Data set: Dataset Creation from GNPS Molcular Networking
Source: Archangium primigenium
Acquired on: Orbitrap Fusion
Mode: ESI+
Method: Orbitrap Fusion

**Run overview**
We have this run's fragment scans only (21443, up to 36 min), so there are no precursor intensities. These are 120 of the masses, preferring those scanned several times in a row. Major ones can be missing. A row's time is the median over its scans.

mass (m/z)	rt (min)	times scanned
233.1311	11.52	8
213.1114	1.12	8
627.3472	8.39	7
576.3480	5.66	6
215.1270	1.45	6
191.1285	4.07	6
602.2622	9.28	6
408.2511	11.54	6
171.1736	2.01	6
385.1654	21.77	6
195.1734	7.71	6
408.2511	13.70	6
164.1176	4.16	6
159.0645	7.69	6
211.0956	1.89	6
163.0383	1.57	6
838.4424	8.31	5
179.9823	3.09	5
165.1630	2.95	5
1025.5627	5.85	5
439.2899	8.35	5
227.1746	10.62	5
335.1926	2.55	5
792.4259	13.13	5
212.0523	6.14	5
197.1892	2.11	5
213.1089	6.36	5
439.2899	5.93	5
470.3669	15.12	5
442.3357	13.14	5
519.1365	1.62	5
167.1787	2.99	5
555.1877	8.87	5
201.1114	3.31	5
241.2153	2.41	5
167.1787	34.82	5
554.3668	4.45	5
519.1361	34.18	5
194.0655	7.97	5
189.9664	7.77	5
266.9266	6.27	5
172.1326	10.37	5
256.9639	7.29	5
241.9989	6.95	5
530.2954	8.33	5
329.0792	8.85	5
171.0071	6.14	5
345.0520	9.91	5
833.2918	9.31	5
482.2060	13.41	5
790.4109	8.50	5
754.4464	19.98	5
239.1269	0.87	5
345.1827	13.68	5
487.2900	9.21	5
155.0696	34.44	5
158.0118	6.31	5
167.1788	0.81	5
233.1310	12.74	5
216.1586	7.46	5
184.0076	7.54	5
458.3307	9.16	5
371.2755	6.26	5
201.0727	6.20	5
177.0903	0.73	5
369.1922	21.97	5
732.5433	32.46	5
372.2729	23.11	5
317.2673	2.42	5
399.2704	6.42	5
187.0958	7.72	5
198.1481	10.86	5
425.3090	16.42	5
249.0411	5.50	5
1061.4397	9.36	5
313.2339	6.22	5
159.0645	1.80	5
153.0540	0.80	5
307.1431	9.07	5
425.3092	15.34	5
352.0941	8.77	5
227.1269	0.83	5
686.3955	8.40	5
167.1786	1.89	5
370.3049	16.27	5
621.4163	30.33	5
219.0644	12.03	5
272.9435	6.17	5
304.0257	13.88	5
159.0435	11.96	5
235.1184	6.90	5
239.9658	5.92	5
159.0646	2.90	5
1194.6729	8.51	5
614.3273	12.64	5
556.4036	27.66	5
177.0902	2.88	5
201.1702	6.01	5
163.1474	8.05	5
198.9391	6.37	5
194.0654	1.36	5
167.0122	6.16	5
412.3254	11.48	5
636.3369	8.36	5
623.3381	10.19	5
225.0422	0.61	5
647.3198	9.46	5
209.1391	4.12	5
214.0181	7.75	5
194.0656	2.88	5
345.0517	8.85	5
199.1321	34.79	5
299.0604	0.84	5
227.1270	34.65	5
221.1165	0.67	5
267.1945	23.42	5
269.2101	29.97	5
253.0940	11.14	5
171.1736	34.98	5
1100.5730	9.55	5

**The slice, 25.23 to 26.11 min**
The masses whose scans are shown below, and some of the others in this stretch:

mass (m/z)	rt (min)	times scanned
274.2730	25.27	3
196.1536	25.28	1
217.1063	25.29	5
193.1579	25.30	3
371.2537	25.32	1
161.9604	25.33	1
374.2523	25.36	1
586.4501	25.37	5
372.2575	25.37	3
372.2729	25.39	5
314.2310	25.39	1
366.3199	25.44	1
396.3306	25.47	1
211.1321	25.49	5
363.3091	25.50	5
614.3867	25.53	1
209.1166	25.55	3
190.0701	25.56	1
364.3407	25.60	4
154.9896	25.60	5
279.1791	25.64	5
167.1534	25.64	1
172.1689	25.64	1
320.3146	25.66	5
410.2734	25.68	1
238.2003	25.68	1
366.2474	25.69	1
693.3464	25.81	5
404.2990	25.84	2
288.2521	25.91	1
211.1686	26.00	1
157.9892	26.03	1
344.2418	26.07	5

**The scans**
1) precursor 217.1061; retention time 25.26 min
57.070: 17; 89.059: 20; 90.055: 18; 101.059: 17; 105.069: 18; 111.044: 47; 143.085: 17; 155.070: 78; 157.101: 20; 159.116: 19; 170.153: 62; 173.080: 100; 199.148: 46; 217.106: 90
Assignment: Ion formula probably C10H17O5+. Confidence 0.57.
Assigned peaks: m/z 57.070 C4H9+ | m/z 89.059 C4H9O2+ | m/z 101.059 C5H9O2+ | m/z 105.069 C8H9+ | m/z 111.044 C6H7O2+ | m/z 155.070 C8H11O3+ | m/z 173.080 C8H13O4+ | m/z 217.106 C10H17O5+ (precursor)

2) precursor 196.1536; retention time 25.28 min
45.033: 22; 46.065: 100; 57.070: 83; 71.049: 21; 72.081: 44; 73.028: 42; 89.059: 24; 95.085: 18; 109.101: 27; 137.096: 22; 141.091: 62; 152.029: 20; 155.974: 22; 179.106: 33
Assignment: Ion formula probably C8H22NO4+. This spectrum alone may not be enough to confirm it.

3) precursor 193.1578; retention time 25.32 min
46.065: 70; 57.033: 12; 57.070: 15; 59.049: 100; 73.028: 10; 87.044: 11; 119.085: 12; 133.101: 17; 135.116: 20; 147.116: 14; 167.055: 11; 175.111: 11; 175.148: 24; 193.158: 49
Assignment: Ion C13H21O+, likely [M+H]+ of C13H20O; structure open. Confidence 0.80.
Assigned peaks: m/z 57.033 C3H5O+ | m/z 57.070 C4H9+ | m/z 59.049 C3H7O+ | m/z 119.085 C9H11+ | m/z 133.101 C10H13+ | m/z 135.116 C10H15+ | m/z 147.116 C11H15+ | m/z 175.148 C13H19+ | m/z 193.158 C13H21O+ (precursor)

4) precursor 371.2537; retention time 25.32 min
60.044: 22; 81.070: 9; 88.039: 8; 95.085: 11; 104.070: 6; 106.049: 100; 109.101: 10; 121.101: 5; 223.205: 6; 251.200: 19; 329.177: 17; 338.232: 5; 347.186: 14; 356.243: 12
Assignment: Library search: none. Formula: undetermined. Fragments with one fitting formula: 121.101 C9H13+, 109.101 C8H13+, 106.049 C3H8NO3+, 104.070 C4H10NO2+, 95.085 C7H11+, 88.039 C3H6NO2+, 81.070 C6H9+, 60.044 C2H6NO+.

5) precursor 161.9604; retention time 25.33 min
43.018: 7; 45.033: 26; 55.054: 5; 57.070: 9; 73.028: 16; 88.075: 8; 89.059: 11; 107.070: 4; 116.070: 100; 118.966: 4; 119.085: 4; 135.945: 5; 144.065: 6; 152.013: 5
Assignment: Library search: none. Formula: undetermined.

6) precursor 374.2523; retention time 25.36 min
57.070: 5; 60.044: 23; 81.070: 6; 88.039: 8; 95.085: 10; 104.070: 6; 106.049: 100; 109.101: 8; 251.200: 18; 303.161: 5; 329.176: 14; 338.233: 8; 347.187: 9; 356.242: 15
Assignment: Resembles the [M+H]+ spectrum of 3-hydroxyhexadecanoyl serine (CCCCCCCCCCCCCC(O)CC(=O)NC(CO)C(=O)O, m/z 360.2744); the precursor differs by +O -H2. Ion C19H36NO6+, neutral C19H35NO6. The scaffold is a hypothesis.
Assigned peaks: m/z 57.070 C4H9+ | m/z 60.044 C2H6NO+ | m/z 81.070 C6H9+ | m/z 88.039 C3H6NO2+ | m/z 95.085 C7H11+ | m/z 106.049 C3H8NO3+ | m/z 109.101 C8H13+ | m/z 251.200 C16H27O2+ | m/z 356.242 C19H34NO5+

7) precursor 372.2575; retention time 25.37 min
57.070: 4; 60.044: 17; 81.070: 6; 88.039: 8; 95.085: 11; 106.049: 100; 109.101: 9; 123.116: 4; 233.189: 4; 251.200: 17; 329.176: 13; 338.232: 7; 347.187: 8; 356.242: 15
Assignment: Ion formula probably C16H38NO8+. This ion alone may not settle the call. Confidence 0.75.
Assigned peaks: m/z 60.044 C2H6NO+ | m/z 81.070 C6H9+ | m/z 88.039 C3H6NO2+ | m/z 95.085 C7H11+ | m/z 106.049 C3H8NO3+ | m/z 109.101 C8H13+

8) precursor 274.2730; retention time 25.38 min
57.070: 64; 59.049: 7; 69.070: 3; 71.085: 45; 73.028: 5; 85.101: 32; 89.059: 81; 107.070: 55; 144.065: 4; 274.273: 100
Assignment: The ion is C16H36NO2+. Confidence 1.00.
Assigned peaks: m/z 57.070 C4H9+ | m/z 59.049 C3H7O+ | m/z 71.085 C5H11+ | m/z 73.028 C3H5O2+ | m/z 85.101 C6H13+ | m/z 274.273 C16H36NO2+ (precursor)

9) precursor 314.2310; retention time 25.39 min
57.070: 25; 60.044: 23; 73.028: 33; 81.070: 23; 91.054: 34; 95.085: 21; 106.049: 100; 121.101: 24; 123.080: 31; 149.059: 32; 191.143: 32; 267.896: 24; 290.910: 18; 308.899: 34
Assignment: The ion is C17H32NO4+. Confidence 1.00.
Assigned peaks: m/z 57.070 C4H9+ | m/z 60.044 C2H6NO+ | m/z 73.028 C3H5O2+ | m/z 81.070 C6H9+ | m/z 91.054 C7H7+ | m/z 95.085 C7H11+ | m/z 106.049 C3H8NO3+ | m/z 121.101 C9H13+ | m/z 123.080 C8H11O+ | m/z 149.059 C9H9O2+

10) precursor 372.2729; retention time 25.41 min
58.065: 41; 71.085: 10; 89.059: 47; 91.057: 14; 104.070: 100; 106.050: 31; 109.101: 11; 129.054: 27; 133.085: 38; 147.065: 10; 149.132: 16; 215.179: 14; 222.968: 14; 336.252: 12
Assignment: Ion C20H38NO5+, likely [M+H]+ of C20H37NO5; structure open. Confidence 0.86.
Assigned peaks: m/z 58.065 C3H8N+ | m/z 71.085 C5H11+ | m/z 104.070 C4H10NO2+ | m/z 106.050 C3H8NO3+ | m/z 109.101 C8H13+ | m/z 129.054 C6H9O3+ | m/z 147.065 C6H11O4+ | m/z 149.132 C11H17+ | m/z 336.252 C20H34NO3+

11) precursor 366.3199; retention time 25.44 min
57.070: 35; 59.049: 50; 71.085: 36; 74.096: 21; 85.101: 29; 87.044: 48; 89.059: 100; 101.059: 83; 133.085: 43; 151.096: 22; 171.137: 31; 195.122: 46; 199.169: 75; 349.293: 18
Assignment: The ion is C19H44NO5+. Confidence 0.99. Likely class: Organooxygen compounds.
Assigned peaks: m/z 57.070 C4H9+ | m/z 59.049 C3H7O+ | m/z 71.085 C5H11+ | m/z 85.101 C6H13+ | m/z 87.044 C4H7O2+ | m/z 101.059 C5H9O2+ | m/z 151.096 C6H15O4+ | m/z 171.137 C10H19O2+ | m/z 195.122 C8H19O5+ | m/z 199.169 C12H23O2+ | m/z 349.293 C19H41O5+

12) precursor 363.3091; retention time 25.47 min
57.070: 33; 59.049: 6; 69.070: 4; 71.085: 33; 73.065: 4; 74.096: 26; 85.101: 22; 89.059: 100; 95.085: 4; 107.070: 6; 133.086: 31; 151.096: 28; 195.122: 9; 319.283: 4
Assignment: Tentatively 2-[2-[2-[2-(5-methylundecoxy)ethoxy]ethoxy]ethoxy]ethanol, CCCCCCC(C)CCCCOCCOCCOCCOCCO or a related isomer (C20H42O5, [M+H]+). Confidence 0.52. Likely class: Organooxygen compounds.
Assigned peaks: m/z 57.070 C4H9+ | m/z 59.049 C3H7O+ | m/z 71.085 C5H11+ | m/z 85.101 C6H13+ | m/z 107.070 C4H11O3+ | m/z 151.096 C6H15O4+ | m/z 195.122 C8H19O5+ | m/z 319.283 C18H39O4+

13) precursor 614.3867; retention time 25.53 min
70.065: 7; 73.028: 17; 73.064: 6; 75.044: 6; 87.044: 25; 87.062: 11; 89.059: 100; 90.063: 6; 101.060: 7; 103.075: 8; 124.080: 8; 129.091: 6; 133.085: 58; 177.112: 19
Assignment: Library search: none. Formula candidates: C32H56NO10+ 0.24. Fragments with one fitting formula: 133.085 C6H13O3+, 129.091 C7H13O2+, 103.075 C5H11O2+, 101.060 C5H9O2+, 89.059 C4H9O2+, 87.044 C4H7O2+, 75.044 C3H7O2+, 73.064 C4H9O+, 73.028 C3H5O2+, 70.065 C4H8N+.

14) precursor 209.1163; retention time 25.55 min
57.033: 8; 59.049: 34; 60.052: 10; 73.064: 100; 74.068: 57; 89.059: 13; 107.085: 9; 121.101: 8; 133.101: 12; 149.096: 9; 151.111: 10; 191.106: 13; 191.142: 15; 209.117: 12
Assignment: Ion C12H17O3+, likely [M+H]+ of C12H16O3; structure open. Confidence 0.86.
Assigned peaks: m/z 57.033 C3H5O+ | m/z 59.049 C3H7O+ | m/z 73.064 C4H9O+ | m/z 107.085 C8H11+ | m/z 121.101 C9H13+ | m/z 133.101 C10H13+ | m/z 149.096 C10H13O+ | m/z 151.111 C10H15O+ | m/z 191.106 C12H15O2+ | m/z 209.117 C12H17O3+ (precursor)

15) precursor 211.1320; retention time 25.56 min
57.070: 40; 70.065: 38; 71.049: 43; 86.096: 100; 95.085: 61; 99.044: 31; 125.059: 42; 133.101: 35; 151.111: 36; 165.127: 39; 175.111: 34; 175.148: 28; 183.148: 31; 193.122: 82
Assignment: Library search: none. Formula: undetermined. Mass differences fit H2O to 193.122, 2 H2O to 175.111, CH2O2 to 165.127, C2H4O2 to 151.111. Fragments with one fitting formula: 165.127 C11H17O+, 151.111 C10H15O+, 133.101 C10H13+, 125.059 C7H9O2+, 99.044 C5H7O2+, 95.085 C7H11+, 86.096 C5H12N+, 71.049 C4H7O+, 57.070 C4H9+.

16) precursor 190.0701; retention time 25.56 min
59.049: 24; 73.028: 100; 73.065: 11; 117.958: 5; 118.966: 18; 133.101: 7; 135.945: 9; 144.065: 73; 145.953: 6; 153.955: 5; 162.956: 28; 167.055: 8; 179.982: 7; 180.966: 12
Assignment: Ion C7H12NO5+, likely [M+H]+ of C7H11NO5; structure open. Confidence 0.88.
Assigned peaks: m/z 59.049 C3H7O+ | m/z 73.028 C3H5O2+ | m/z 73.065 C4H9O+ | m/z 144.065 C6H10NO3+

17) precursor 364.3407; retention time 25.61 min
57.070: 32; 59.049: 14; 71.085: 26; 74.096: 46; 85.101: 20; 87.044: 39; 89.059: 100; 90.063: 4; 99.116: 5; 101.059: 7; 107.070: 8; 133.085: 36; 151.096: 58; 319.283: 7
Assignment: Ion formula probably C20H46NO4+. Confidence 0.83.
Assigned peaks: m/z 57.070 C4H9+ | m/z 59.049 C3H7O+ | m/z 71.085 C5H11+ | m/z 85.101 C6H13+ | m/z 87.044 C4H7O2+ | m/z 99.116 C7H15+ | m/z 101.059 C5H9O2+ | m/z 107.070 C4H11O3+ | m/z 151.096 C6H15O4+ | m/z 319.283 C18H39O4+

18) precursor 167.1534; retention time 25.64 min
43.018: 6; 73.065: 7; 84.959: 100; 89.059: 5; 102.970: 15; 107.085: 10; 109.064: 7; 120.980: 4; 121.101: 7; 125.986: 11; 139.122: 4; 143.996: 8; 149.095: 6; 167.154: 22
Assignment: Ion formula probably C10H19N2+. This spectrum alone may not be enough to confirm it. Some main peaks are unassigned, so the spectrum may be mixed.

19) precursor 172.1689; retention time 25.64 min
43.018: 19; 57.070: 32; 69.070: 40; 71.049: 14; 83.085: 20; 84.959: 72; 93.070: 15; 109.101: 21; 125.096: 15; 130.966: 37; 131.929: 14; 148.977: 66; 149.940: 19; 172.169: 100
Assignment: The ion is C10H22NO+.

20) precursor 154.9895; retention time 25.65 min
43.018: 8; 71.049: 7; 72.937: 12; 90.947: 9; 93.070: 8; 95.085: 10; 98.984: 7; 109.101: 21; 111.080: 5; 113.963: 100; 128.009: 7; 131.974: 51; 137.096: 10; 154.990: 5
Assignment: Reads as iron adduct ion (FeC4H7N2O+). Confidence 0.92.

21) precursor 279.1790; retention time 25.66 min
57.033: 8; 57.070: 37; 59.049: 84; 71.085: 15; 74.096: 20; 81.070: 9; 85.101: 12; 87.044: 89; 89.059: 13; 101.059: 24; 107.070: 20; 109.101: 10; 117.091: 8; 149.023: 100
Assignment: The ion is C13H27O6+. Confidence 0.91.
Assigned peaks: m/z 57.033 C3H5O+ | m/z 57.070 C4H9+ | m/z 59.049 C3H7O+ | m/z 71.085 C5H11+ | m/z 81.070 C6H9+ | m/z 85.101 C6H13+ | m/z 87.044 C4H7O2+ | m/z 89.059 C4H9O2+ | m/z 101.059 C5H9O2+ | m/z 107.070 C4H11O3+ | m/z 109.101 C8H13+ | m/z 117.091 C6H13O2+

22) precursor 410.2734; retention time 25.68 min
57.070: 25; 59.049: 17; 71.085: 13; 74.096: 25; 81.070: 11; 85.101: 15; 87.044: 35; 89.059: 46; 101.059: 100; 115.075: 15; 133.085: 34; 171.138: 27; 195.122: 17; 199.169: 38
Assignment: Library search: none. Formula candidates: C19H40NO8+ 0.79. Under C19H40NO8+: assigned product ions: 199.169 C12H23O2+, 195.122 C8H19O5+, 171.138 C10H19O2+, 133.085 C6H13O3+, 115.075 C6H11O2+, 101.059 C5H9O2+, 89.059 C4H9O2+, 87.044 C4H7O2+, 85.101 C6H13+, 81.070 C6H9+, 71.085 C5H11+, 59.049 C3H7O+, 57.070 C4H9+.

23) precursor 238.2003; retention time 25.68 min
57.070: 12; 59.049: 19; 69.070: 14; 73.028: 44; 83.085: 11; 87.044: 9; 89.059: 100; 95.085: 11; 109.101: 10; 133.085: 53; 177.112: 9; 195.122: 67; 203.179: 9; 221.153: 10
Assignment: Ion formula probably C11H28NO4+. This spectrum alone may not be enough to confirm it. Confidence 0.69.
Assigned peaks: m/z 57.070 C4H9+ | m/z 59.049 C3H7O+ | m/z 69.070 C5H9+ | m/z 73.028 C3H5O2+ | m/z 83.085 C6H11+ | m/z 87.044 C4H7O2+ | m/z 89.059 C4H9O2+ | m/z 95.085 C7H11+ | m/z 109.101 C8H13+

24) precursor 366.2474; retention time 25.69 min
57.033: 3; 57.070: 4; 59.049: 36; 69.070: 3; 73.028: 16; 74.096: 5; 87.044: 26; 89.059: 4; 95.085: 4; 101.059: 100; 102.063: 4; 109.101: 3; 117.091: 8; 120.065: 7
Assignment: Ion C17H36NO7+, likely [M+NH4]+ of C17H32O7; structure open. Confidence 0.79.
Assigned peaks: m/z 57.070 C4H9+ | m/z 59.049 C3H7O+ | m/z 73.028 C3H5O2+ | m/z 87.044 C4H7O2+ | m/z 95.085 C7H11+ | m/z 101.059 C5H9O2+ | m/z 117.091 C6H13O2+

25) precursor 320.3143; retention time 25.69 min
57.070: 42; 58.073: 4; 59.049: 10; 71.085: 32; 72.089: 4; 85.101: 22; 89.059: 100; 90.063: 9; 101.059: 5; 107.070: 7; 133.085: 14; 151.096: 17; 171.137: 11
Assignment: Ion formula probably C18H42NO3+. Confidence 0.70.
Ranked candidates for C18H38O3 [M+NH4]+: 2-(2-tetradecoxyethoxy)ethanol, CCCCCCCCCCCCCCOCCOCCO: 23% | none of these: 77%
Assigned peaks: m/z 57.070 C4H9+ | m/z 59.049 C3H7O+ | m/z 71.085 C5H11+ | m/z 85.101 C6H13+ | m/z 101.059 C5H9O2+ | m/z 107.070 C4H11O3+ | m/z 171.137 C10H19O2+

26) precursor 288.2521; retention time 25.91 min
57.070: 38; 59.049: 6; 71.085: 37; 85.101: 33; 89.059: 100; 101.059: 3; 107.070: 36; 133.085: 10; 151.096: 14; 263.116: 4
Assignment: The ion is C16H34NO3+. Confidence 0.98.
Assigned peaks: m/z 57.070 C4H9+ | m/z 59.049 C3H7O+ | m/z 71.085 C5H11+ | m/z 85.101 C6H13+ | m/z 107.070 C4H11O3+

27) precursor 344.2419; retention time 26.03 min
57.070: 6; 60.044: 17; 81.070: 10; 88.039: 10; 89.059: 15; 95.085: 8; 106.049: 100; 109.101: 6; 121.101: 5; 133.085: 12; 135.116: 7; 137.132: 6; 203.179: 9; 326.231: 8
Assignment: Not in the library, but it fragments like 3-hydroxyundecanoyl serine (CCCCCCCCC(O)CC(=O)NC(CO)C(=O)O) offset by +54.0470 = +C4H6. So [M+H]+ of C18H33NO5. The formula is firmer than the structure.
Assigned peaks: m/z 57.070 C4H9+ | m/z 60.044 C2H6NO+ | m/z 81.070 C6H9+ | m/z 88.039 C3H6NO2+ | m/z 95.085 C7H11+ | m/z 106.049 C3H8NO3+ | m/z 109.101 C8H13+ | m/z 121.101 C9H13+ | m/z 135.116 C10H15+ | m/z 137.132 C10H17+ | m/z 203.179 C15H23+ | m/z 326.231 C18H32NO4+

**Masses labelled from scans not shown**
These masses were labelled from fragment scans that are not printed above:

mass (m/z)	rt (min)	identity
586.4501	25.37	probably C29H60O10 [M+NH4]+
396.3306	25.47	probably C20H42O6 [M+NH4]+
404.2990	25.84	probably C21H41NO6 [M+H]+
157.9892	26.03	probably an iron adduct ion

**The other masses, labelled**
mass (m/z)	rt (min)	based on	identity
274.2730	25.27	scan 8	C16H36NO2+
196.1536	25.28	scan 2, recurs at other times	tentatively C8H22NO4+ (perhaps background, or a peak's tail)
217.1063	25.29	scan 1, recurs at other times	tentatively C10H17O5+ (perhaps background, or a peak's tail)
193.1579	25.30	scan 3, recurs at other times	probably C13H20O [M+H]+ (perhaps background, or a peak's tail)
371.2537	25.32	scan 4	unassigned
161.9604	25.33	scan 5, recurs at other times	unassigned (perhaps background, or a peak's tail)
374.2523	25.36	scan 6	probably C19H35NO6 [M+H]+
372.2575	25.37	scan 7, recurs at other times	tentatively C16H38NO8+ (perhaps background, or a peak's tail)
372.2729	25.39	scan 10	probably C20H37NO5 [M+H]+
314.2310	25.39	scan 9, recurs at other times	C17H32NO4+ (perhaps background, or a peak's tail)
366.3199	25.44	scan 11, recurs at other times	C19H44NO5+ (perhaps background, or a peak's tail)
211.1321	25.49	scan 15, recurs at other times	unassigned (perhaps background, or a peak's tail)
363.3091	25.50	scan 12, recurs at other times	tentatively 2-[2-[2-[2-(5-methylundecoxy)ethoxy]ethoxy]ethoxy]ethanol or an isomer, C20H42O5 [M+H]+, usually a lab contaminant (perhaps background, or a peak's tail)
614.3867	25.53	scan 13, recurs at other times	unassigned (perhaps background, or a peak's tail)
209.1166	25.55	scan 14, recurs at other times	probably C12H16O3 [M+H]+ (perhaps background, or a peak's tail)
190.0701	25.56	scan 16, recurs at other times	probably C7H11NO5 [M+H]+ (perhaps background, or a peak's tail)
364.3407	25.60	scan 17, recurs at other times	tentatively C20H46NO4+ (perhaps background, or a peak's tail)
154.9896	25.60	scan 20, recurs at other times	probably an iron adduct ion (perhaps background, or a peak's tail)
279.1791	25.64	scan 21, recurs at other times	C13H27O6+ (perhaps background, or a peak's tail)
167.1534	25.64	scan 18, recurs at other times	tentatively C10H19N2+ (the spectrum may be mixed) (perhaps background, or a peak's tail)
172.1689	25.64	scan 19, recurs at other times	probably C10H22NO+ (perhaps background, or a peak's tail)
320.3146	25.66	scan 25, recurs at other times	tentatively C18H42NO3+ (perhaps background, or a peak's tail)
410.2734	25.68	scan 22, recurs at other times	unassigned (perhaps background, or a peak's tail)
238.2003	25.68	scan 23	tentatively C11H28NO4+
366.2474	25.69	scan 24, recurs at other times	probably C17H32O7 [M+NH4]+ (perhaps background, or a peak's tail)
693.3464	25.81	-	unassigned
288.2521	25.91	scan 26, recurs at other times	C16H34NO3+ (perhaps background, or a peak's tail)
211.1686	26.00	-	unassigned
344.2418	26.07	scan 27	probably C18H33NO5 [M+H]+